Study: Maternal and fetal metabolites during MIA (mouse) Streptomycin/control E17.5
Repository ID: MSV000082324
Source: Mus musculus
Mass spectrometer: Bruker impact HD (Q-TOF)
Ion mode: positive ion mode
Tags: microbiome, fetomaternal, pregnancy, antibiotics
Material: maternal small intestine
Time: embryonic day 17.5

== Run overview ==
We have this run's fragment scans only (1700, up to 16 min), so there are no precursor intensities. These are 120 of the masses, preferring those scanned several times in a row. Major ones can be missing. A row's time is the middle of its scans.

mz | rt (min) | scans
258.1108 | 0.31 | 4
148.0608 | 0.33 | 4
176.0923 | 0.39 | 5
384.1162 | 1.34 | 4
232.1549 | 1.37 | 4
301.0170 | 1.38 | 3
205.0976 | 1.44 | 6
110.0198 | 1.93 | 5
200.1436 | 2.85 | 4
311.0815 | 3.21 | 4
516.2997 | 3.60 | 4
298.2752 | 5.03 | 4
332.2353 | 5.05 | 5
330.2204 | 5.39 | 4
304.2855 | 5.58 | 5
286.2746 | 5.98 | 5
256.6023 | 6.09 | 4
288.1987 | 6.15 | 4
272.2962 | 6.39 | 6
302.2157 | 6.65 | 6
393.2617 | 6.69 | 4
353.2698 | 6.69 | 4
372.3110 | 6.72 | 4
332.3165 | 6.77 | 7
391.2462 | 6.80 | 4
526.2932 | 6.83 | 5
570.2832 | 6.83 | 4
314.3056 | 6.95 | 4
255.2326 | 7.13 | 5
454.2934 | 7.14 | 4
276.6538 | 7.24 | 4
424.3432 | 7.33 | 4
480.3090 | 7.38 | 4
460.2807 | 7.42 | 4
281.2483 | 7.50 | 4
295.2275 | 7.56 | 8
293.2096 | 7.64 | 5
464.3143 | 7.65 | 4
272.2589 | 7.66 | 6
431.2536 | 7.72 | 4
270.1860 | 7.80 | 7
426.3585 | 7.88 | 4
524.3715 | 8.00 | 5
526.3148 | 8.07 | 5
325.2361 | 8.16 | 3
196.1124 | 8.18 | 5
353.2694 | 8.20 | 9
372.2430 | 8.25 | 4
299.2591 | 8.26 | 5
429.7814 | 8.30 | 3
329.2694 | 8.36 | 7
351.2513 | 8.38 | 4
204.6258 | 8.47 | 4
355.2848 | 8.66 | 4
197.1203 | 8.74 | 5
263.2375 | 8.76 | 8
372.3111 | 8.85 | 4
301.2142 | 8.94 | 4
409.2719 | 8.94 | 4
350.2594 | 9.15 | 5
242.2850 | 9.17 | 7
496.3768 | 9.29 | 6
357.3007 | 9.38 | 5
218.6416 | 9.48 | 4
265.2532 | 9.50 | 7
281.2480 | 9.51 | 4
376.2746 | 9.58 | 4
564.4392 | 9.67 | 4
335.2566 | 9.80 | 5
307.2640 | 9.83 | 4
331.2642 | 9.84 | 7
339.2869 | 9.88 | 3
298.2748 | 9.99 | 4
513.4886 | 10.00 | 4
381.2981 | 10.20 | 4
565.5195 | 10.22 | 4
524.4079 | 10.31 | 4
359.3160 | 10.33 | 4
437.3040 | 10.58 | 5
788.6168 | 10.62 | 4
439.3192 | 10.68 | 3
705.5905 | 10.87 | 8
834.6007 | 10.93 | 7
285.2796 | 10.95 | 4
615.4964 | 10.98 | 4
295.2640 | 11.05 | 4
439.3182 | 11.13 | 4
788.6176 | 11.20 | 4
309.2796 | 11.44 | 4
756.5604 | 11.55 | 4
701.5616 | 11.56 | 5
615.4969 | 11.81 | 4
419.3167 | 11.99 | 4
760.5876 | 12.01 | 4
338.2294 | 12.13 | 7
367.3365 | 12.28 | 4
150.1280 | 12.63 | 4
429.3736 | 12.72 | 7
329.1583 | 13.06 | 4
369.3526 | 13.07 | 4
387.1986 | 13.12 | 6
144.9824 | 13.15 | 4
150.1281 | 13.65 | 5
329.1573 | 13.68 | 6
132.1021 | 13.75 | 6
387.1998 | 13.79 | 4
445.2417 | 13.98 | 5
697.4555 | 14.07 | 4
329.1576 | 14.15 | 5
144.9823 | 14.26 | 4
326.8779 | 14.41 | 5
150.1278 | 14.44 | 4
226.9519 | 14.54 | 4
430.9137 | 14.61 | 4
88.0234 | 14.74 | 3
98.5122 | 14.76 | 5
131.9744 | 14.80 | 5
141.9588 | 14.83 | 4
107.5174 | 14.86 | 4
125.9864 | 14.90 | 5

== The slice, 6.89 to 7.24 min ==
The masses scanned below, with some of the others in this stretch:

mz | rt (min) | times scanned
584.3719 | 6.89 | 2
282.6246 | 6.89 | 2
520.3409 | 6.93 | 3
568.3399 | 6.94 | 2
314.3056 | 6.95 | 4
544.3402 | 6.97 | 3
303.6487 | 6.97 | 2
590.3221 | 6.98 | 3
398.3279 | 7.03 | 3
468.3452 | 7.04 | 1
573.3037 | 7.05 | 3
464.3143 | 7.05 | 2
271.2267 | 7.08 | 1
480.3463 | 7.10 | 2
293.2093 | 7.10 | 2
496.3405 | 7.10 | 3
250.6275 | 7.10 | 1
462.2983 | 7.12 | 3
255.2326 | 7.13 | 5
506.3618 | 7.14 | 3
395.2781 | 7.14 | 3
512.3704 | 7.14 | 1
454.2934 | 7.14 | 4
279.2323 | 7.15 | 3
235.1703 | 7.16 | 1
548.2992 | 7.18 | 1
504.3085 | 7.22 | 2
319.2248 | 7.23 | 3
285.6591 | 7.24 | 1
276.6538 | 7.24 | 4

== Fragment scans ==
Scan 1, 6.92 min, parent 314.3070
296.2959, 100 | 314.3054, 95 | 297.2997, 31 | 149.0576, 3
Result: Ion formula probably C19H40NO2+. This scan alone may not settle the call. Confidence 0.77.
Peaks: 314.3054 C19H40NO2+ precursor; 296.2959 C19H38NO+ loss of H2O

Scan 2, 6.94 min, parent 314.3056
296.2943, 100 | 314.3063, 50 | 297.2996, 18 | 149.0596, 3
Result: Ion C19H40NO2+, likely [M+H]+ of C19H39NO2; structure open. This scan alone may not settle the call. Confidence 0.71.
Peaks: 314.3063 C19H40NO2+ precursor; 296.2943 C19H38NO+ loss of H2O

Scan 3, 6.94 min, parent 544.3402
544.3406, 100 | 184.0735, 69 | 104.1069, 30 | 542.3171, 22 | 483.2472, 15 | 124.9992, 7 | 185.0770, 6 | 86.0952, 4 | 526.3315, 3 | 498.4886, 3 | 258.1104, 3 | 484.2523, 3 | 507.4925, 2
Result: [M+H]+ of LPC 20:4, C28H50NO7P. Confidence 0.92.
Peaks: 544.3406 C28H51NO7P+ precursor; 526.3315 C28H49NO6P+ loss of H2O; 258.1104 C8H21NO6P+; 184.0735 C5H15NO4P+; 124.9992 C2H6O4P+; 104.1069 C5H14NO+

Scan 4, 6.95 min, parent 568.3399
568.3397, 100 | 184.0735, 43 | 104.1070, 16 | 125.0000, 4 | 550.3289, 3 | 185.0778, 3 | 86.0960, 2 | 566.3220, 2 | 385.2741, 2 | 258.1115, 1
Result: lysophosphatidylcholine; LPC 22:6; C30H50NO7P; [M+H]+.
Peaks: 568.3397 C30H51NO7P+ precursor; 550.3289 C30H49NO6P+ loss of H2O; 184.0735 C5H15NO4P+; 125.0000 C2H6O4P+; 104.1070 C5H14NO+; 86.0960 C5H12N+

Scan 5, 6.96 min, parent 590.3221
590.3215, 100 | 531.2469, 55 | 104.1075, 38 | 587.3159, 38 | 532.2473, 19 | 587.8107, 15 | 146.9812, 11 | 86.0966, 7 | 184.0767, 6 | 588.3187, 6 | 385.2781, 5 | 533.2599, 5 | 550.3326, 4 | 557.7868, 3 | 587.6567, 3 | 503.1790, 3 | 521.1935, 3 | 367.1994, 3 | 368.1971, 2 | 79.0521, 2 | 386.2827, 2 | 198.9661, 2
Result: Appears at about the same time as scan 4, and together they fit one molecule, C30H50NO7P, as [M+H]+ there and [M+Na]+ here. Likely the lipid LPC 22:6 (C30H50NO7P, [M+Na]+). Confidence 0.82.
Peaks: 590.3215 C30H50NNaO7P+ precursor; 531.2469 C27H41NaO7P+ loss of C3H9N; 368.1971 C17H32NNaO4P+; 184.0767 C12H10NO+; 146.9812 C2H5NaO4P+; 104.1075 C5H14NO+; 86.0966 C5H12N+

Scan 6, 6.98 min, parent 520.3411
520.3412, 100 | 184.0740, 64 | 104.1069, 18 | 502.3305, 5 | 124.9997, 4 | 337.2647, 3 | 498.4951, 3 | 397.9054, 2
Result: lysophosphatidylcholine; LPC 18:2; C26H50NO7P; [M+H]+. Double-bond position and branching are not determined.
Peaks: 520.3412 C26H51NO7P+ precursor; 502.3305 C26H49NO6P+ loss of H2O; 184.0740 C5H15NO4P+; 124.9997 C2H6O4P+; 104.1069 C5H14NO+

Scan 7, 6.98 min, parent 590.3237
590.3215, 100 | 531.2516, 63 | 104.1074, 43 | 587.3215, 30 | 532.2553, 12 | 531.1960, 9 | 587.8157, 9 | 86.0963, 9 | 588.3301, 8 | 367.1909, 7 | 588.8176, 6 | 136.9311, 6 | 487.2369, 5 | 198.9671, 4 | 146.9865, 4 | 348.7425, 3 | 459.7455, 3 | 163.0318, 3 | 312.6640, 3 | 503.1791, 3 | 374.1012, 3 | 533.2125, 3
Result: Elutes with scan 4, and together they fit one molecule, C30H50NO7P, as [M+H]+ there and [M+Na]+ here. So this ion is probably C30H50NNaO7P+.

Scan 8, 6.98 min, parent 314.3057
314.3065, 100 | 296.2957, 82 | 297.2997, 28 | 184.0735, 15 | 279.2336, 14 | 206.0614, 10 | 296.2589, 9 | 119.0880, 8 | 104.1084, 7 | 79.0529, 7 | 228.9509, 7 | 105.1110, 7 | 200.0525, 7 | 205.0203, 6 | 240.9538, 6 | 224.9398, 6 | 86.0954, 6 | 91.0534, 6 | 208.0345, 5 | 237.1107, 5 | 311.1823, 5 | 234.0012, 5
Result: Composition C19H40NO2+; not identified further. Confidence 0.98.
Peaks: 314.3065 C19H40NO2+ precursor; 296.2957 C19H38NO+ loss of H2O; 91.0534 C7H7+

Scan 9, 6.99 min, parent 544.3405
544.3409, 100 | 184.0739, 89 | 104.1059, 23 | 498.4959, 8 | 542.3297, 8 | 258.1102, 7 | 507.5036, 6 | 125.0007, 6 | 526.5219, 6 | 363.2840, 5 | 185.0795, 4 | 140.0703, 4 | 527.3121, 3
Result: Fragments are those of a lysophosphatidylcholine. Mass fits LPC 20:4, C28H50NO7P, as [M+H]+. Double-bond position and branching are not determined.
Peaks: 544.3409 C28H51NO7P+ precursor; 258.1102 C8H21NO6P+; 184.0739 C5H15NO4P+; 140.0703 C7H10NO2+; 125.0007 C2H6O4P+

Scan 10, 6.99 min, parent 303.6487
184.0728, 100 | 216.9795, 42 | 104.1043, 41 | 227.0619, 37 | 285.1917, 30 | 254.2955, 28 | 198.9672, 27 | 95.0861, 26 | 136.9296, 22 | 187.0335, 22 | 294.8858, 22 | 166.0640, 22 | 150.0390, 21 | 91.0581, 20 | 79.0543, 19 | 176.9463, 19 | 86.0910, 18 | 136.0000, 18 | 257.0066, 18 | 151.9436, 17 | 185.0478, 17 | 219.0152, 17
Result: Low-mass fragments fit 95.0861 C7H11+, 79.0543 C6H7+.

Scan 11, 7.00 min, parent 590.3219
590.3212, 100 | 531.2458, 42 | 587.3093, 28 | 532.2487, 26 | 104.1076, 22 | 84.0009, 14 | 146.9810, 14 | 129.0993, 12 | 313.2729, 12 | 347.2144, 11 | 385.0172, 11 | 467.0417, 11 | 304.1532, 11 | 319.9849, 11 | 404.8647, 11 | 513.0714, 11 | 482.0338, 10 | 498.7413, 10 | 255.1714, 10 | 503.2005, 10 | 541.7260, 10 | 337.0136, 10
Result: Appears at about the same time as scan 4, and the two masses fit one molecule, C30H50NO7P, as [M+H]+ there and [M+Na]+ here. So this ion is probably C30H50NNaO7P+.

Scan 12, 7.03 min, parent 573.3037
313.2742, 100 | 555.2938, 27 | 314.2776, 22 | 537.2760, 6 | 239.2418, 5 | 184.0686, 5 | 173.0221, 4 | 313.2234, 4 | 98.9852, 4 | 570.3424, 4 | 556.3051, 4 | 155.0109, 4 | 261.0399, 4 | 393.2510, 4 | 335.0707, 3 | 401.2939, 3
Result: Likely the lipid LPI 16:0 (C25H49O12P, [M+H]+). This scan alone may not settle the call. Confidence 0.83.
Peaks: 555.2938 C25H48O11P+ loss of H2O; 313.2742 C19H37O3+; 173.0221 C3H10O6P+; 98.9852 H4O4P+

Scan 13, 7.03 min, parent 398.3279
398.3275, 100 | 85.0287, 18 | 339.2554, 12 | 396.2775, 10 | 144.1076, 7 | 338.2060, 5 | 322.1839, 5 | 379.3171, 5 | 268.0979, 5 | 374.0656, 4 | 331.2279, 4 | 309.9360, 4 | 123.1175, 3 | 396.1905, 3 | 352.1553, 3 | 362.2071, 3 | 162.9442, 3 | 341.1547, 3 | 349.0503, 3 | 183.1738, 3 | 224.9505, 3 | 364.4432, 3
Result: Composition C23H44NO4+; not identified further. This scan alone may not settle the call.

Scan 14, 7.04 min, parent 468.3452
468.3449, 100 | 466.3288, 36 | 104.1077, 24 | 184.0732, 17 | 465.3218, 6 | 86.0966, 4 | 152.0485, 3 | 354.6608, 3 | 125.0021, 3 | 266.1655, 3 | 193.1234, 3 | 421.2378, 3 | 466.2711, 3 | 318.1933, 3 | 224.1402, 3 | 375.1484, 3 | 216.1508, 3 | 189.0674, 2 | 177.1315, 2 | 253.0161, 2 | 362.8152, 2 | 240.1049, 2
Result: Ion formula probably C23H51NO6P+. Confidence 0.87.
Peaks: 468.3449 C23H51NO6P+ precursor; 193.1234 C12H17O2+; 189.0674 C8H14O3P+; 184.0732 C5H15NO4P+; 104.1077 C5H14NO+; 86.0966 C5H12N+

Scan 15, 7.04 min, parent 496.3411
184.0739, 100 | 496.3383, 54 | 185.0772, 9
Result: Composition C24H51NO7P+; not identified further. Confidence 0.99. Likely class: Glycerophospholipids.
Peaks: 184.0739 C5H15NO4P+

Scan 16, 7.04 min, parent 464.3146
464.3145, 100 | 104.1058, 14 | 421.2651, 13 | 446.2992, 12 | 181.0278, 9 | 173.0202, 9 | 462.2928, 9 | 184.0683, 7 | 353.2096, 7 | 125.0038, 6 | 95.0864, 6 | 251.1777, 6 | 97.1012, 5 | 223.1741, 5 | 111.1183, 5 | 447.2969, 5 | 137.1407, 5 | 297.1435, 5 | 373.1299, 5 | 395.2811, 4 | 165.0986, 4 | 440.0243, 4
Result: Low-mass fragments fit 97.1012 C7H13+.

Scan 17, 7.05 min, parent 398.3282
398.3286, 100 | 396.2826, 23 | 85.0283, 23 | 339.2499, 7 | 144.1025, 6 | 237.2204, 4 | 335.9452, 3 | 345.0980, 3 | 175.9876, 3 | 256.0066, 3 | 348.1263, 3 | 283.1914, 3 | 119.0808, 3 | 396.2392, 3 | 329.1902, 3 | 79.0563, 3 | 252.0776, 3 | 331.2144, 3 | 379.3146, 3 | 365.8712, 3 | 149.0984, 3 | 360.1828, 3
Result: Composition C23H44NO4+; not identified further. This scan alone may not settle the call.

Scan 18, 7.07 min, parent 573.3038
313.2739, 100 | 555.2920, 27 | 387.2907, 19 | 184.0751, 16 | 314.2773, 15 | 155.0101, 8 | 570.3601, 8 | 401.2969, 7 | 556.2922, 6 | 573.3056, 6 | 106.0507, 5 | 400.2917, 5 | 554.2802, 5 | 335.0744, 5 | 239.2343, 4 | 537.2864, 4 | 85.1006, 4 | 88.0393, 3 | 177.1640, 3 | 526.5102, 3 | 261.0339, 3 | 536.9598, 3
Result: Likely the lipid LPI 16:0 (C25H49O12P, [M+H]+). This scan alone may not settle the call. Confidence 0.83.
Peaks: 573.3056 C25H50O12P+ precursor; 555.2920 C25H48O11P+ loss of H2O; 335.0744 C9H20O11P+; 313.2739 C19H37O3+; 155.0101 C3H8O5P+

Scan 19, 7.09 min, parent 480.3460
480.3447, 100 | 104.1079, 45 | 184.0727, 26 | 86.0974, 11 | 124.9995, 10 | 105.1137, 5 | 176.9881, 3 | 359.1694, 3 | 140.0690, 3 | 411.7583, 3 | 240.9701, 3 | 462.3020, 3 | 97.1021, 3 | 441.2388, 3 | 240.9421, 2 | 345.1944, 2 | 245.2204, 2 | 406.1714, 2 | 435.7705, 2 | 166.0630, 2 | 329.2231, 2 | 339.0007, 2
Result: A weak lead: LPC O-16:1, C24H50NO6P, [M+H]+. This scan alone may not settle the call. Confidence 0.60.
Peaks: 480.3447 C24H51NO6P+ precursor; 184.0727 C5H15NO4P+; 166.0630 C5H13NO3P+; 124.9995 C2H6O4P+; 104.1079 C5H14NO+; 97.1021 C7H13+; 86.0974 C5H12N+

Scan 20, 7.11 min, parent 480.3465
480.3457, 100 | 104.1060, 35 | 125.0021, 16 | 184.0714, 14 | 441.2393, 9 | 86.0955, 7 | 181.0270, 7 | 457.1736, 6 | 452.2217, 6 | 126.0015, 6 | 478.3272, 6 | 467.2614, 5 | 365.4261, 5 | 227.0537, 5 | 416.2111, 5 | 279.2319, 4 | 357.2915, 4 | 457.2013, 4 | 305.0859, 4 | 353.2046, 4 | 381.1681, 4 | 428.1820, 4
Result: Composition C24H51NO6P+; not identified further.

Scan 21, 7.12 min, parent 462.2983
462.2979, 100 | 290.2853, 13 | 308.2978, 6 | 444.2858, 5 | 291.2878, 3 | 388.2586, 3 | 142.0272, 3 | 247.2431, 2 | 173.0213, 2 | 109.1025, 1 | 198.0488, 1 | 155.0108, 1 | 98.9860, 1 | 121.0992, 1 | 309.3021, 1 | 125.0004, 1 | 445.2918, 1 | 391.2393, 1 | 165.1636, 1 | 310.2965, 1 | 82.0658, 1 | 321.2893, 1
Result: Likely the lipid LPE O-18:3 (C23H44NO6P, [M+H]+). Confidence 0.86.
Peaks: 462.2979 C23H45NO6P+ precursor; 391.2393 C23H36O3P+; 290.2853 C20H36N+; 247.2431 C18H31+; 173.0213 C3H10O6P+; 165.1636 C12H21+; 155.0108 C3H8O5P+; 142.0272 C2H9NO4P+; 125.0004 C2H6O4P+; 82.0658 C5H8N+

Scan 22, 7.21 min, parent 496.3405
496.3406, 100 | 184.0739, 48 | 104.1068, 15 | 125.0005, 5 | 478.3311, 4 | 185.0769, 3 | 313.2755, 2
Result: [M+H]+ of LPC 16:0, C24H50NO7P (rule-based lipid annotation).
Peaks: 496.3406 C24H51NO7P+ precursor; 478.3311 C24H49NO6P+ loss of H2O; 184.0739 C5H15NO4P+; 125.0005 C2H6O4P+; 104.1068 C5H14NO+

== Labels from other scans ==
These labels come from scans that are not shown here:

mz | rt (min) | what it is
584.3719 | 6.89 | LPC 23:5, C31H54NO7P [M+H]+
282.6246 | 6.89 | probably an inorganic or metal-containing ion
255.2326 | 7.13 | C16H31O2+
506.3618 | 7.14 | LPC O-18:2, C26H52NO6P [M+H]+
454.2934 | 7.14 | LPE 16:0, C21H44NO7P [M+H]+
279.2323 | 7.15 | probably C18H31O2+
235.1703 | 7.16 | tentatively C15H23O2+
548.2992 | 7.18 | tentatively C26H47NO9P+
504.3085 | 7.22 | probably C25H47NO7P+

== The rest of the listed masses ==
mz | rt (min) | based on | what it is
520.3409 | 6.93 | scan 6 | LPC 18:2, C26H50NO7P [M+H]+
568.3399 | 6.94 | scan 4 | LPC 22:6, C30H50NO7P [M+H]+
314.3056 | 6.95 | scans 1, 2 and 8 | probably C19H39NO2 [M+H]+
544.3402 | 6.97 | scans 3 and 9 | LPC 20:4, C28H50NO7P [M+H]+
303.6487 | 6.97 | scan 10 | unassigned
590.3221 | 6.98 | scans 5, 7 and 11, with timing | probably [M+Na]+ of the molecule that gives 568.3399 (LPC 22:6)
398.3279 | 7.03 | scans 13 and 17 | probably C23H44NO4+
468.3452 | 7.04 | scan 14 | tentatively C23H51NO6P+
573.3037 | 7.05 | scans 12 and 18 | likely LPI 16:0, C25H49O12P [M+H]+
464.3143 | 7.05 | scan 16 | unassigned
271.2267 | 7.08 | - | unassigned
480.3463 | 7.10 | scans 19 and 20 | tentatively LPC O-16:1, C24H50NO6P [M+H]+
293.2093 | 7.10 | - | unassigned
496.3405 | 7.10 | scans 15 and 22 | LPC 16:0, C24H50NO7P [M+H]+
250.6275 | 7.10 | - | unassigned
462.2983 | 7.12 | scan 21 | likely LPE O-18:3, C23H44NO6P [M+H]+
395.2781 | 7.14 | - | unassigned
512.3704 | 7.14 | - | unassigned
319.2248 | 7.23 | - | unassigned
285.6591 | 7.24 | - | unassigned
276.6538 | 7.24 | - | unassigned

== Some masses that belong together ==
- At 6.94 min, 2 masses probably come from one molecule, LPC 22:6 (C30H50NO7P): 568.3399 [M+H]+ and 590.3221 [M+Na]+.